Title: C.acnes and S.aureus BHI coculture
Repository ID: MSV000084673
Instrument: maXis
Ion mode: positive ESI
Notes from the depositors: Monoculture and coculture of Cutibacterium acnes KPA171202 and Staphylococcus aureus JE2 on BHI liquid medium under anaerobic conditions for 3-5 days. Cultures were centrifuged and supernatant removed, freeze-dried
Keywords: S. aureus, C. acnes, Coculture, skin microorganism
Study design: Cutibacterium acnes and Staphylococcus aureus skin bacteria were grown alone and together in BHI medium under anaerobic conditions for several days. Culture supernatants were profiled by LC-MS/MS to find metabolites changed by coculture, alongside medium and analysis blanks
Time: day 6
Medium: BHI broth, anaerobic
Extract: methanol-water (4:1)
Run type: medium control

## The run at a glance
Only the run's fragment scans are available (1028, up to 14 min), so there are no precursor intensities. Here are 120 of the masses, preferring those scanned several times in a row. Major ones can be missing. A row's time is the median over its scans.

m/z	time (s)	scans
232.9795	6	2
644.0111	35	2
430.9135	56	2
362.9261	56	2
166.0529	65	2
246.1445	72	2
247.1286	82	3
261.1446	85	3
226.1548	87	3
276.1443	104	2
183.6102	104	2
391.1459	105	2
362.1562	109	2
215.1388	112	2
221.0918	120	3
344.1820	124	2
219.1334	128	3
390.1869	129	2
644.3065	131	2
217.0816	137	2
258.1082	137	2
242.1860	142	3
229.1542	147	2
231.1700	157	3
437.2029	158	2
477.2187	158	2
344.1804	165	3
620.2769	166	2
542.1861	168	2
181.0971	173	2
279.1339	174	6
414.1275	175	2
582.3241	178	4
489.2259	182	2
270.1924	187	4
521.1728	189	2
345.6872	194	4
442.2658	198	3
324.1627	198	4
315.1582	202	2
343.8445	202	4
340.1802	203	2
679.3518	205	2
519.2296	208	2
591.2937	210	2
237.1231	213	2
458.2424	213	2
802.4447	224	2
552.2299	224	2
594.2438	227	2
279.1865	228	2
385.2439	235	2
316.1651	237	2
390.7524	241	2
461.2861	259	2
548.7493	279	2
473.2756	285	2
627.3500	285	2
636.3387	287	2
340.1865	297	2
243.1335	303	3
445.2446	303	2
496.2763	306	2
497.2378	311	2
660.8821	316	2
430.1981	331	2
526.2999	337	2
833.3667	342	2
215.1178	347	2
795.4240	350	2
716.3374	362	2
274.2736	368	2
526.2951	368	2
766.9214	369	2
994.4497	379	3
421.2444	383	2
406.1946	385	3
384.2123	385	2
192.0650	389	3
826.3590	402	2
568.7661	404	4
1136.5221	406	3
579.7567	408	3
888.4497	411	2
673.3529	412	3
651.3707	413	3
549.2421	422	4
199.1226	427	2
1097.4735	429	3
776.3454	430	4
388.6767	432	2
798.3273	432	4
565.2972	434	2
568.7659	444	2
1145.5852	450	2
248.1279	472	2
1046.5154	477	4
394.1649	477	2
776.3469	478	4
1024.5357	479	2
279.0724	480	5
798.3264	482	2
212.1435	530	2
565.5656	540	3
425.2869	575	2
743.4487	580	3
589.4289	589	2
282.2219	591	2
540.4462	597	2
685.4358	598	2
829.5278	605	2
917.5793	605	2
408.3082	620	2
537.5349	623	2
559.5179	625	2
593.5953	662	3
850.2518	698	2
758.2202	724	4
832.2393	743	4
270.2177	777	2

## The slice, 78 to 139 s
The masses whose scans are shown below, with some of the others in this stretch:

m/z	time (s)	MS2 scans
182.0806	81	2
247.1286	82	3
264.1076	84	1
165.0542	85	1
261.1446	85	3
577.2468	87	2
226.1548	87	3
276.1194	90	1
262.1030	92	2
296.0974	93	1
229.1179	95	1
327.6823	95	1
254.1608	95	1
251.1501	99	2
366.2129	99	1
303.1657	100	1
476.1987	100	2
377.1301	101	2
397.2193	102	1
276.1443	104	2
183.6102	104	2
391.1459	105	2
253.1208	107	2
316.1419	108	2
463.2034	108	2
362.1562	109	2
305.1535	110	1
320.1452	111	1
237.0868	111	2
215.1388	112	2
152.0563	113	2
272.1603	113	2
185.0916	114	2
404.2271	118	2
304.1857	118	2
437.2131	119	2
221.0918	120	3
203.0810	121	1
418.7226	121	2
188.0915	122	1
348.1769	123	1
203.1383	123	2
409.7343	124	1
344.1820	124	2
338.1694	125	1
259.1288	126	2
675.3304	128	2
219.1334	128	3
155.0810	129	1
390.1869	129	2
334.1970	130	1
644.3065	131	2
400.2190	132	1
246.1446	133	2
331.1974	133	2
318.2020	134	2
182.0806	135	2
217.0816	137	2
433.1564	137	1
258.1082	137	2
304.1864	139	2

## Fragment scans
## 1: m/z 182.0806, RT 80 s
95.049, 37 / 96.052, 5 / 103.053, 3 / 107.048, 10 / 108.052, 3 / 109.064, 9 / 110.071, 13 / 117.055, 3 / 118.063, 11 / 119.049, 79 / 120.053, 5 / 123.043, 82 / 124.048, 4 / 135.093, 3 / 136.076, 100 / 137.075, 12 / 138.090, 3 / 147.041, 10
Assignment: Formula C9H11NO3, ion [M+H]+. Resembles Tyrosine (NC(Cc1ccc(O)cc1)C(=O)O) but not peak for peak; possibly an isomer.
Peak assignments: 95.049 = C6H7O+ (loss of C3H5NO2); 103.053 = C8H7+ (loss of CH5NO3); 107.048 = C7H7O+ (loss of C2H5NO2); 109.064 = C7H9O+ (loss of C2H3NO2); 119.049 = C8H7O+ (loss of CH5NO2); 123.043 = C7H7O2+ (loss of C2H5NO); 136.076 = C8H10NO+ (loss of CH2O2)

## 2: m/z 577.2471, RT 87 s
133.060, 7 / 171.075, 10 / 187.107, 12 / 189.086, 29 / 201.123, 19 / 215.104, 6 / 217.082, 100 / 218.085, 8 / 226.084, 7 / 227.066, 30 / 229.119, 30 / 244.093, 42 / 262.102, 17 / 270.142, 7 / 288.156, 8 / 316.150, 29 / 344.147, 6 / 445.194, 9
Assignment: C22H37N6O12+; most likely C22H36N6O12 as [M+H]+. No structure assigned.
Peak assignments: 133.060 = C4H9N2O3+; 171.075 = C7H11N2O3+; 187.107 = C8H15N2O3+; 189.086 = C7H13N2O4+; 201.123 = C9H17N2O3+; 215.104 = C10H11N6+; 229.119 = C11H13N6+; 244.093 = C11H16O6+•; 262.102 = C9H16N3O6+; 344.147 = C19H22NO5+

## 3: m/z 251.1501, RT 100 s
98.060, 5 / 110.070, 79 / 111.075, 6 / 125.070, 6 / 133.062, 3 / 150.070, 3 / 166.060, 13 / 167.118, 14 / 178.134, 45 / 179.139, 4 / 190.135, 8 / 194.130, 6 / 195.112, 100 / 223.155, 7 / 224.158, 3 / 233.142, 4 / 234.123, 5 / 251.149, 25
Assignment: Composition C12H19N4O2+; not identified further. Class: Carboxylic acids and derivatives.
Peak assignments: 98.060 = C5H8NO+ (loss of C7H11N3O); 110.070 = C5H8N3+ (loss of C7H11NO2); 125.070 = C6H9N2O+ (loss of C6H10N2O); 166.060 = C7H8N3O2+ (loss of C5H11N); 195.112 = C10H15N2O2+ (loss of C2H4N2); 223.155 = C11H19N4O+ (loss of CO); 234.123 = C12H16N3O2+ (loss of NH3); 251.149 = precursor

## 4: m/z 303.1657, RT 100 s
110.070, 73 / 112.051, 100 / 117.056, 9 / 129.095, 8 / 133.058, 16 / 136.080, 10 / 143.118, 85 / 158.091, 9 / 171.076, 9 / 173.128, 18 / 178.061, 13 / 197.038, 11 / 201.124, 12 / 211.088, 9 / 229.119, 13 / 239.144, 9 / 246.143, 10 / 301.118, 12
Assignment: Formula candidates: C12H23N4O5+ 0.08. Small ions: 143.118 C7H15N2O+, 110.070 C5H8N3+.

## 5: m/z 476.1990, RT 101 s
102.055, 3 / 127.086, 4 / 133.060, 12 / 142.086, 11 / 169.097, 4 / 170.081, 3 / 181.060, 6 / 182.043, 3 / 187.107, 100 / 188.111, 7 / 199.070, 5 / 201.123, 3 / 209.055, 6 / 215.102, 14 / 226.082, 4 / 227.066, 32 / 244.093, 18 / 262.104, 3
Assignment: Composition C18H30N5O10+; not identified further.
Peak assignments: 127.086 = C6H11N2O+; 133.060 = C4H9N2O3+; 142.086 = C7H12NO2+; 169.097 = C8H13N2O2+; 181.060 = C8H9N2O3+; 187.107 = C8H15N2O3+; 199.070 = C8H11N2O4+; 209.055 = C9H9N2O4+; 215.102 = C9H15N2O4+; 227.066 = C9H11N2O5+; 244.093 = C9H14N3O5+

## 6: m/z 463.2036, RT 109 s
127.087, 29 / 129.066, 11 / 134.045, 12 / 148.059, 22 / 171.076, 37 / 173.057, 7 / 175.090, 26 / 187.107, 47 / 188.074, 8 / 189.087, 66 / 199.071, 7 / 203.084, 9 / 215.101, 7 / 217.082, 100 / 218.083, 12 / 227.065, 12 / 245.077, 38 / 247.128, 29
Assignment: C18H31N4O10+; most likely C18H30N4O10 as [M+H]+. No structure assigned.
Candidates for C18H30N4O10 [M+H]+, with the chance of each: CC(C)C(NC(=O)C(CC(=O)O)NC(=O)C(N)C(C)O)C(=O)NC(CCC(=O)O)C(=O)O (in silico) 10%; something else 90%
Peak assignments: 127.087 = C6H11N2O+; 129.066 = C5H9N2O2+; 134.045 = C4H8NO4+; 148.059 = C5H10NO4+; 171.076 = C7H11N2O3+; 187.107 = C8H15N2O3+; 189.087 = C7H13N2O4+; 199.071 = C8H11N2O4+; 203.084 = C16H11+; 217.082 = C8H13N2O5+; 227.065 = C9H11N2O5+; 245.077 = C9H13N2O6+; 247.128 = C10H19N2O5+

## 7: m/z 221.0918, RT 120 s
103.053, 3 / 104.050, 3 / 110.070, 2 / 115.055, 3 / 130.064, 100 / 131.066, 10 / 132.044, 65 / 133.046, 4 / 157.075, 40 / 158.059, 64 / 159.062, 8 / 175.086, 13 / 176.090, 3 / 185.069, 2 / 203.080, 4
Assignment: C11H13N2O3+; most likely C11H12N2O3 as [M+H]+. No structure assigned.
Candidates for C11H12N2O3 [M+H]+, with the chance of each: Oxindolylalanine, NC(CC1C(=O)Nc2ccccc21)C(=O)O 39%; 2-amino-3-(3-hydroxyindol-3-yl)propanoic acid, NC(CC1(O)C=Nc2ccccc21)C(=O)O 5%; 2-(3-amino-2-oxo-3,4-dihydro-1H-quinolin-4-yl)acetic acid, NC1C(=O)Nc2ccccc2C1CC(=O)O 4%; NC1CC2(O)C(O)c3ccccc3N2C1=O (in silico) 3%; something else 49%
Peak assignments: 130.064 = C9H8N+ (loss of C2H5NO3); 132.044 = C8H6NO+ (loss of C3H7NO2); 157.075 = C10H9N2+ (loss of CH2O2 + H2O); 158.059 = C10H8NO+ (loss of CH5NO2); 175.086 = C10H11N2O+ (loss of CH2O2); 203.080 = C11H11N2O2+ (loss of H2O)

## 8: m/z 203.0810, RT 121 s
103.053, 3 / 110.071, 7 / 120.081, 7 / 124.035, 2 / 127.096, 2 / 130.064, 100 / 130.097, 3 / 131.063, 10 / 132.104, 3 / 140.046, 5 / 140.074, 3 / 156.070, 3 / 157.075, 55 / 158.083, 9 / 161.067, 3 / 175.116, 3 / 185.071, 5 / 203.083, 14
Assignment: Appears at about the same time as scan 7, and the two masses fit one molecule, C11H12N2O3, as [M+H]+ there and [M+H-H2O]+ here. The ion is then C11H11N2O2+.
Peak assignments: 120.081 = C8H10N+ (loss of C3HNO2); 130.064 = C9H8N+ (loss of C2H3NO2); 157.075 = C10H9N2+ (loss of CH2O2); 185.071 = C11H9N2O+ (loss of H2O); 203.083 = precursor

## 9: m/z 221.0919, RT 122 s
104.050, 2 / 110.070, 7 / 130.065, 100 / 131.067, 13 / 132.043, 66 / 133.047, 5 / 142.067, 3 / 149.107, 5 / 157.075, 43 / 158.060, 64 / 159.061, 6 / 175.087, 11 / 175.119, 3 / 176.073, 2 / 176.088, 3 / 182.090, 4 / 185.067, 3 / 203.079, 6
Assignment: C11H13N2O3+; most likely C11H12N2O3 as [M+H]+. No structure assigned.
Candidates for C11H12N2O3 [M+H]+, with the chance of each: Oxindolylalanine, NC(CC1C(=O)Nc2ccccc21)C(=O)O 39%; 2-amino-3-(3-hydroxyindol-3-yl)propanoic acid, NC(CC1(O)C=Nc2ccccc21)C(=O)O 5%; 2-(3-amino-2-oxo-3,4-dihydro-1H-quinolin-4-yl)acetic acid, NC1C(=O)Nc2ccccc2C1CC(=O)O 4%; NC1CC2(O)C(O)c3ccccc3N2C1=O (in silico) 3%; something else 49%
Peak assignments: 130.065 = C9H8N+ (loss of C2H5NO3); 132.043 = C8H6NO+ (loss of C3H7NO2); 149.107 = C9H13N2+ (loss of C2O3); 157.075 = C10H9N2+ (loss of CH2O2 + H2O); 158.060 = C10H8NO+ (loss of CH5NO2)

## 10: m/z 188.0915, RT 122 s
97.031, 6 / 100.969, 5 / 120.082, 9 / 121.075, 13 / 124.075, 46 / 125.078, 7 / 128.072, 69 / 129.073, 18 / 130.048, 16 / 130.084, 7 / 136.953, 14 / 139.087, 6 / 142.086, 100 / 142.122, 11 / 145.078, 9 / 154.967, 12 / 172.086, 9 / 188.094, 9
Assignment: C8H14NO4+; most likely C8H13NO4 as [M+H]+. No structure assigned. A better scan would help confirm this.
Peak assignments: 124.075 = C7H10NO+ (loss of CH2O2 + H2O); 130.048 = C5H8NO3+ (loss of C3H6O); 142.086 = C7H12NO2+ (loss of CH2O2)

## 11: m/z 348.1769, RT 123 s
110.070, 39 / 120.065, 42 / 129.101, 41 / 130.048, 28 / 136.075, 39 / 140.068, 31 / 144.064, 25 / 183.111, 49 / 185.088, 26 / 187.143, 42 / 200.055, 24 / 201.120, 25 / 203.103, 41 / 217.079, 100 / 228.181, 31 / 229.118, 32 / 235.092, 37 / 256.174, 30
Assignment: Composition C14H26N3O7+; not identified further. A better scan would help confirm this.

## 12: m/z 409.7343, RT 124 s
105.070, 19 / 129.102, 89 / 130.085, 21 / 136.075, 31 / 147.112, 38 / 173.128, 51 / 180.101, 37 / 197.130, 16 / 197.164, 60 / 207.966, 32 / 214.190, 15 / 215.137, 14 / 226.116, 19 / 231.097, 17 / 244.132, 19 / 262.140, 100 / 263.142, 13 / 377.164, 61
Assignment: Small ions: 147.112 C6H15N2O2+, 136.075 C8H10NO+, 130.085 C6H12NO2+, 129.102 C6H13N2O+, 105.070 C8H9+.

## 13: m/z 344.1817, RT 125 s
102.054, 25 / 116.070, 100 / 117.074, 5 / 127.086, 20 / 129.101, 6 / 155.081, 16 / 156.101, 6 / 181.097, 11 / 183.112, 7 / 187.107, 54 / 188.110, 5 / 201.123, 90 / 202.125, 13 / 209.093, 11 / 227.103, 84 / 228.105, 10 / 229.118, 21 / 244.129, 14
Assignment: C15H26N3O6+; most likely C15H25N3O6 as [M+H]+. No structure assigned.
Peak assignments: 102.054 = C4H8NO2+; 116.070 = C5H10NO2+; 127.086 = C6H11N2O+; 155.081 = C7H11N2O2+ (loss of C8H15NO4); 156.101 = C8H14NO2+ (loss of C7H12N2O4); 181.097 = C9H13N2O2+ (loss of C6H13NO4); 183.112 = C9H15N2O2+ (loss of C6H11NO4); 187.107 = C8H15N2O3+ (loss of C7H11NO3); 201.123 = C9H17N2O3+ (loss of C6H9NO3); 209.093 = C13H11N3+•; 229.118 = C10H17N2O4+ (loss of C5H9NO2)

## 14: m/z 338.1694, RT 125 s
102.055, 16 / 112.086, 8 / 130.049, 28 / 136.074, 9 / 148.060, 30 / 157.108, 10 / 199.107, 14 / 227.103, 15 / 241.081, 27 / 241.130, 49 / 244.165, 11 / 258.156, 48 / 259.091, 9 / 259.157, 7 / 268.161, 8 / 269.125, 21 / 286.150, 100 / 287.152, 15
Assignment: Small ions: 148.060 C5H10NO4+, 130.049 C5H8NO3+, 112.086 C5H10N3+, 102.055 C4H8NO2+.

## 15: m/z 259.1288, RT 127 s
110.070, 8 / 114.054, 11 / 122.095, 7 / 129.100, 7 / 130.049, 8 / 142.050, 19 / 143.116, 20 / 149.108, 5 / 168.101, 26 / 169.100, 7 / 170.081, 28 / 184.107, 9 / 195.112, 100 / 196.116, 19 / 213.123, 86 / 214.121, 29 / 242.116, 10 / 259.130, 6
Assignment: Best ion formula, uncertain: C11H19N2O5+.
Peak assignments: 114.054 = C5H8NO2+ (loss of C6H11NO3); 122.095 = C8H12N+ (loss of C3H7NO5); 130.049 = C5H8NO3+ (loss of C6H11NO2); 142.050 = C6H8NO3+ (loss of C5H11NO2); 149.108 = C9H13N2+ (loss of C2H6O5); 168.101 = C9H14NO2+ (loss of C2H5NO3); 170.081 = C8H12NO3+ (loss of C3H7NO2); 195.112 = C10H15N2O2+ (loss of CH2O2 + H2O); 213.123 = C10H17N2O3+ (loss of CH2O2); 259.130 = precursor

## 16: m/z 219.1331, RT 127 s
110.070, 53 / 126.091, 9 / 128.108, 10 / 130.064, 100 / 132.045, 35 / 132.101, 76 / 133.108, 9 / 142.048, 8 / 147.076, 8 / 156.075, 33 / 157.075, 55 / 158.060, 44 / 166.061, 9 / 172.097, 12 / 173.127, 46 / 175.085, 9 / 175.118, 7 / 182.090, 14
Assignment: Composition C9H19N2O4+; not identified further.

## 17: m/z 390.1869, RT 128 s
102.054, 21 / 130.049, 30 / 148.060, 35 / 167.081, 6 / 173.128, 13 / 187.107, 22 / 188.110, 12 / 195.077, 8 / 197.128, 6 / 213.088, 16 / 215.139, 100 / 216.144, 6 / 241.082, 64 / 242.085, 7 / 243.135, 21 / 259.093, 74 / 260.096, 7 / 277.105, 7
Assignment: C16H28N3O8+; most likely C16H27N3O8 as [M+H]+. No structure assigned.
Candidates for C16H27N3O8 [M+H]+, with the chance of each: Ile-Glu-Glu, CCC(C)C(N)C(=O)NC(CCC(=O)O)C(=O)NC(CCC(=O)O)C(=O)O 8%; Leu-Glu-Glu, CC(C)CC(N)C(=O)NC(CCC(=O)O)C(=O)NC(CCC(=O)O)C(=O)O 8%; something else 84%
Peak assignments: 102.054 = C4H8NO2+; 130.049 = C5H8NO3+; 148.060 = C5H10NO4+; 167.081 = C8H11N2O2+; 173.128 = C8H17N2O2+; 187.107 = C8H15N2O3+; 197.128 = C10H17N2O2+ (loss of C6H11NO6); 213.088 = C12H11N3O+•; 215.139 = C10H19N2O3+ (loss of C6H9NO5); 241.082 = C10H13N2O5+ (loss of C6H15NO3); 243.135 = C14H17N3O+•; 277.105 = C15H17O5+

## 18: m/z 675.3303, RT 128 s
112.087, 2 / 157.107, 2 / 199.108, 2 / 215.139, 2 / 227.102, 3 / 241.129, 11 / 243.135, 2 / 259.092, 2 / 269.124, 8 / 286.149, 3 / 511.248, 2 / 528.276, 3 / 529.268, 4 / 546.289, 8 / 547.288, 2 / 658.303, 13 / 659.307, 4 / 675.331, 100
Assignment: C27H47N8O12+; most likely C27H46N8O12 as [M+H]+. No structure assigned.
Candidates for C27H46N8O12 [M+H]+, with the chance of each: CC(C)CC(NC(=O)C(CCC(=O)O)NC(=O)C(N)CCCN=C(N)N)C(=O)NC(CCC(=O)O)C(=O)NC(CCC(=O)O)C(=O)O 16%; CCC(C)C(NC(=O)C(CCC(=O)O)NC(=O)C(N)CCCNC(=N)N)C(=O)NC(CCC(=O)O)C(=O)NC(CCC(=O)O)C(=O)O (in silico) 5%; something else 79%
Peak assignments: 112.087 = C5H10N3+; 157.107 = C6H13N4O+; 199.108 = C9H15N2O3+; 529.268 = C20H41N4O12+ (loss of C7H6N4); 658.303 = C27H44N7O12+ (loss of NH3); 675.331 = precursor

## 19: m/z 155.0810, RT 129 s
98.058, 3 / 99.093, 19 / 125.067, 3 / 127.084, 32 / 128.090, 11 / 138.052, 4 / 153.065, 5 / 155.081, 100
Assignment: Composition C7H11N2O2+; not identified further. A better scan would help confirm this.

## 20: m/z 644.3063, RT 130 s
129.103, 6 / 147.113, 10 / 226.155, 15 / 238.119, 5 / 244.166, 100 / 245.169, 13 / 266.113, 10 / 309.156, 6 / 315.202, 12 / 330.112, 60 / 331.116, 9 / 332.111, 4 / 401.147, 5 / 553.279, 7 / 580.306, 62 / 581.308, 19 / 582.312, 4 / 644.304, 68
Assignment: Best ion formula, uncertain: C27H46N7O9S+.
Peak assignments: 147.113 = C6H15N2O2+; 315.202 = C14H27N4O4+; 401.147 = C16H25N4O6S+; 553.279 = C25H41N6O6S+ (loss of C2H5NO3); 580.306 = C26H42N7O8+ (loss of CH4OS); 644.304 = precursor

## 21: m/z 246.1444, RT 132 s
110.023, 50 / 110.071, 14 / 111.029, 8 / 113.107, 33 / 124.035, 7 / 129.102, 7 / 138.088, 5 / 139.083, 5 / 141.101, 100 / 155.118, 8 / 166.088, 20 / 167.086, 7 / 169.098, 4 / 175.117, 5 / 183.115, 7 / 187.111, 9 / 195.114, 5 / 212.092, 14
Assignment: [M+H]+ of C10H19N3O4; a weak lead is Asn-Leu, CC(C)CC(NC(=O)C(N)CC(N)=O)C(=O)O or something close to it.
Peak assignments: 110.023 = C5H4NO2+; 110.071 = C5H8N3+ (loss of C5H12O4); 113.107 = C6H13N2+ (loss of C4H7NO4); 129.102 = C6H13N2O+ (loss of C4H7NO3); 141.101 = C7H13N2O+ (loss of C3H7NO3); 155.118 = C8H15N2O+ (loss of C2H5NO3)

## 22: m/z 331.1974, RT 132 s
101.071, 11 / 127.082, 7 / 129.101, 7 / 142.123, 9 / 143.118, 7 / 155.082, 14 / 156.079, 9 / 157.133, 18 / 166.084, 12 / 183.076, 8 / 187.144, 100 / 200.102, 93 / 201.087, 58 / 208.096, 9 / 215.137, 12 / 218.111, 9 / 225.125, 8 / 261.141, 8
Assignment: C14H27N4O5+; most likely C14H26N4O5 as [M+H]+. No structure assigned.
Peak assignments: 101.071 = C4H9N2O+; 142.123 = C8H16NO+ (loss of C6H11N3O4); 156.079 = C11H10N+; 157.133 = C8H17N2O+ (loss of C6H10N2O4); 166.084 = C7H10N4O+•; 183.076 = C8H11N2O3+ (loss of C6H16N2O2); 187.144 = C9H19N2O2+ (loss of C5H8N2O3); 200.102 = C8H14N3O3+ (loss of C6H13NO2); 201.087 = C8H13N2O4+ (loss of C6H14N2O); 208.096 = C11H14NO3+

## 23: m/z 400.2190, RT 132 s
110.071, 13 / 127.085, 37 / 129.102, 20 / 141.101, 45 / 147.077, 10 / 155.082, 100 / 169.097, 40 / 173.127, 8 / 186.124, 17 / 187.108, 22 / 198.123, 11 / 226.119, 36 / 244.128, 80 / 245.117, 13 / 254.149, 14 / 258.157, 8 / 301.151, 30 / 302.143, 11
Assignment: Best ion formula, uncertain: C17H30N5O6+.
Candidates for C17H29N5O6 [M+H]+, with the chance of each: CC(NC(=O)C1CCCN1C(=O)CNC(=O)C(N)C(C)C)C(=O)NCC(=O)O (in silico) 17%; something else 83%
Peak assignments: 110.071 = C5H8N3+; 127.085 = C6H11N2O+; 129.102 = C6H13N2O+; 141.101 = C7H13N2O+; 147.077 = C8H9N3+•; 155.082 = C7H11N2O2+; 169.097 = C8H13N2O2+; 186.124 = C8H16N3O2+; 187.108 = C8H15N2O3+; 198.123 = C9H16N3O2+; 226.119 = C12H18O4+•; 244.128 = C10H18N3O4+ (loss of C7H12N2O2); 254.149 = C12H20N3O3+ (loss of C5H10N2O3)

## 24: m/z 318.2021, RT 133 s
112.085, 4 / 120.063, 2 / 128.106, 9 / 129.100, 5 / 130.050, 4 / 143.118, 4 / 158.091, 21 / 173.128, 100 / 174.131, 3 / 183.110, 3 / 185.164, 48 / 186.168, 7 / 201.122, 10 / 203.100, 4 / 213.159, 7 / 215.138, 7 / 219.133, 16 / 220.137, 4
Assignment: C14H28N3O5+; most likely C14H27N3O5 as [M+H]+. No structure assigned.
Peak assignments: 128.106 = C7H14NO+ (loss of C7H14N2O4); 130.050 = C5H8NO3+ (loss of C9H20N2O2); 143.118 = C7H15N2O+ (loss of C7H13NO4); 158.091 = C6H12N3O2+ (loss of C8H16O3); 173.128 = C8H17N2O2+ (loss of C6H11NO3); 185.164 = C10H21N2O+ (loss of C4H7NO4); 201.122 = C9H17N2O3+ (loss of C5H11NO2); 213.159 = C11H21N2O2+ (loss of C3H7NO3); 215.138 = C10H19N2O3+ (loss of C4H9NO2); 219.133 = C9H19N2O4+ (loss of C5H9NO)

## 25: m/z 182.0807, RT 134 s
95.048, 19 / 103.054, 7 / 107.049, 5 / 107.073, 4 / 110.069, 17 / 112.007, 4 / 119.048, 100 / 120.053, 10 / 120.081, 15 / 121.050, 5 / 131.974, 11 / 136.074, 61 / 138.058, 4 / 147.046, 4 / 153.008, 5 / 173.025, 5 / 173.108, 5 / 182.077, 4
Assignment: C9H12NO3+; most likely C9H11NO3 as [M+H]+. No structure assigned. A better scan would help confirm this.
Candidates for C9H11NO3 [M+H]+, with the chance of each: o-Tyrosine, NC(Cc1ccccc1O)C(=O)O 29%; Tyrosine, NC(Cc1ccc(O)cc1)C(=O)O 13%; something else 58%
Peak assignments: 95.048 = C6H7O+ (loss of C3H5NO2); 103.054 = C8H7+ (loss of CH5NO3); 107.049 = C7H7O+ (loss of C2H5NO2); 119.048 = C8H7O+ (loss of CH5NO2); 120.081 = C8H10N+ (loss of CH2O3); 136.074 = C8H10NO+ (loss of CH2O2)

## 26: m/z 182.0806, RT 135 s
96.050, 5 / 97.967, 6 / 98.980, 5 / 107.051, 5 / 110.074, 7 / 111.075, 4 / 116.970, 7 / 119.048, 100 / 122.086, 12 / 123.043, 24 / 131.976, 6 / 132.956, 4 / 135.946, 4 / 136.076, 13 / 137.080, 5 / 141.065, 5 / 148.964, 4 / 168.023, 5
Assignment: C9H12NO3+; most likely C9H11NO3 as [M+H]+. No structure assigned.
Peak assignments: 119.048 = C8H7O+ (loss of CH5NO2); 123.043 = C7H7O2+ (loss of C2H5NO); 136.076 = C8H10NO+ (loss of CH2O2)

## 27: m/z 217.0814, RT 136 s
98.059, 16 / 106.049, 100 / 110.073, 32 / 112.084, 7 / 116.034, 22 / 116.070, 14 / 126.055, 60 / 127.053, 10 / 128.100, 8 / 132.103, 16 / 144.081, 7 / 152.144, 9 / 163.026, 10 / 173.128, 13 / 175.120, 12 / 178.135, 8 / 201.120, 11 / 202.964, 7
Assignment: Best ion formula, uncertain: C8H13N2O5+.
Candidates, with the chance of each: Clavulanic acid, O=C(O)C1C(=CCO)OC2CC(=O)N21 as [M+NH4]+ 7%; O=C1CCC(C(=O)NC(CO)C(=O)O)N1 as [M+H]+ 3%; something else 90%
Peak assignments: 98.059 = C5H8NO+ (loss of C3H5NO4); 106.049 = C3H8NO3+ (loss of C5H5NO2); 116.034 = C4H6NO3+ (loss of C4H7NO2); 116.070 = C5H10NO2+ (loss of C3H3NO3); 163.026 = C8H5NO3+•

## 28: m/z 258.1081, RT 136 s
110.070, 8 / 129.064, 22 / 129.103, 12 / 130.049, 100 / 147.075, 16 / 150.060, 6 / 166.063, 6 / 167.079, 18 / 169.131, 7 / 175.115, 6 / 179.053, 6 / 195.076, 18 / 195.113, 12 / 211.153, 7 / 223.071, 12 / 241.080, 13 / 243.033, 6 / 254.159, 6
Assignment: Best ion formula, uncertain: C10H16N3O5+.
Candidates for C10H17N3O6 [M+H-H2O]+, with the chance of each: gamma-Glutamylglutamine, NC(=O)CCC(NC(=O)CCC(N)C(=O)O)C(=O)O 12%; something else 88%
Peak assignments: 110.070 = C5H8N3+ (loss of C5H8O5); 130.049 = C5H8NO3+ (loss of C5H8N2O2); 147.075 = C5H11N2O3+ (loss of C5H5NO2); 195.076 = C9H11N2O3+ (loss of CH5NO2); 223.071 = C10H11N2O4+ (loss of H2O + NH3); 241.080 = C10H13N2O5+ (loss of NH3)

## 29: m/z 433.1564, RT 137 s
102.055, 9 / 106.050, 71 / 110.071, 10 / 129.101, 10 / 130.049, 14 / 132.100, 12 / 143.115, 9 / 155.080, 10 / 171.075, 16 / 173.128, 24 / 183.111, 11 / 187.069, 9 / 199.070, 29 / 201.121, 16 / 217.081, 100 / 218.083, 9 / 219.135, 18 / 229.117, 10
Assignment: Possibly a dimer of the ion at 217.081. Small ions: 130.049 C5H8NO3+, 106.050 C3H8NO3+, 102.055 C4H8NO2+.

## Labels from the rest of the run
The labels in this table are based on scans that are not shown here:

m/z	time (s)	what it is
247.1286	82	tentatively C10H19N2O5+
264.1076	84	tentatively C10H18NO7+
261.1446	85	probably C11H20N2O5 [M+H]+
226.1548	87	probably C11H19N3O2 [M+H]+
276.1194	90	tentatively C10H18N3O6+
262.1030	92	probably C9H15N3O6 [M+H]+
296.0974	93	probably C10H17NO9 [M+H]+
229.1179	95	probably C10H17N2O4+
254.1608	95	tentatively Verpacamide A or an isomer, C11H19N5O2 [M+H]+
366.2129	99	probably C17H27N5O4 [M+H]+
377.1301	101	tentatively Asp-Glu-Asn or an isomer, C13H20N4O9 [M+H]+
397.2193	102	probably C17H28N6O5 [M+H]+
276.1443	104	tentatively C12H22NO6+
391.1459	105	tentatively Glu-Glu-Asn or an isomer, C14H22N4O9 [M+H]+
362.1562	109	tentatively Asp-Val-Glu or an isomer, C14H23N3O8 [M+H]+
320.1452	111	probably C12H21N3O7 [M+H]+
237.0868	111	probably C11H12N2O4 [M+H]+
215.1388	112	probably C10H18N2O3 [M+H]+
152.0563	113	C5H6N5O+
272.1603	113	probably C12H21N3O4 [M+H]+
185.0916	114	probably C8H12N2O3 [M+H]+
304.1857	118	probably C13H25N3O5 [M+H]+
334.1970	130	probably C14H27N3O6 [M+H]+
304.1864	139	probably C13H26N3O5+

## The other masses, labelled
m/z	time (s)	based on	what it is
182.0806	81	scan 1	tentatively Tyrosine or an isomer, C9H11NO3 [M+H]+
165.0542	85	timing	probably [M+H-NH3]+ of the molecule that gives 182.0806 (tentatively Tyrosine or an isomer)
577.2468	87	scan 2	probably C22H36N6O12 [M+H]+
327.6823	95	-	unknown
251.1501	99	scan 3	C12H19N4O2+
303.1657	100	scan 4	unknown
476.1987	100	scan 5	C18H30N5O10+
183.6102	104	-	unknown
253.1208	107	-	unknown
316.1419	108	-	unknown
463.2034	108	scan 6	probably C18H30N4O10 [M+H]+
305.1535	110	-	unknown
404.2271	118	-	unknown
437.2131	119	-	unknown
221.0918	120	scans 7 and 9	probably C11H12N2O3 [M+H]+
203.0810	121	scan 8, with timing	probably [M+H-H2O]+ of the molecule that gives 221.0918 (C11H12N2O3)
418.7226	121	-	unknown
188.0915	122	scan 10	probably C8H13NO4 [M+H]+
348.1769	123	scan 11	probably C14H26N3O7+
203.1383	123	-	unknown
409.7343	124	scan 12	unknown
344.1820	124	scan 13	probably C15H25N3O6 [M+H]+
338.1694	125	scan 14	unknown
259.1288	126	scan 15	tentatively C11H19N2O5+
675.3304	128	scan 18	probably C27H46N8O12 [M+H]+
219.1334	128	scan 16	probably C9H19N2O4+
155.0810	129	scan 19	probably C7H11N2O2+
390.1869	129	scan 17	probably C16H27N3O8 [M+H]+
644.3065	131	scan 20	tentatively C27H46N7O9S+
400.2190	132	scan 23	tentatively C17H30N5O6+
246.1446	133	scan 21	tentatively Asn-Leu or an isomer, C10H19N3O4 [M+H]+
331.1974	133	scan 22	probably C14H26N4O5 [M+H]+
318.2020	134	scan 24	probably C14H27N3O5 [M+H]+
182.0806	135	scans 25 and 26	probably C9H11NO3 [M+H]+
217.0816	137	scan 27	tentatively C8H13N2O5+
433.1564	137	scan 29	unknown
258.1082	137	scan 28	tentatively C10H16N3O5+

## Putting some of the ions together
- At 81 s, 2 masses probably come from one molecule, tentatively Tyrosine or an isomer (C9H11NO3): 182.0806 [M+H]+ and 165.0542 [M+H-NH3]+.
- At 120 s, 2 masses probably come from one molecule, C11H12N2O3: 221.0918 [M+H]+ and 203.0810 [M+H-H2O]+.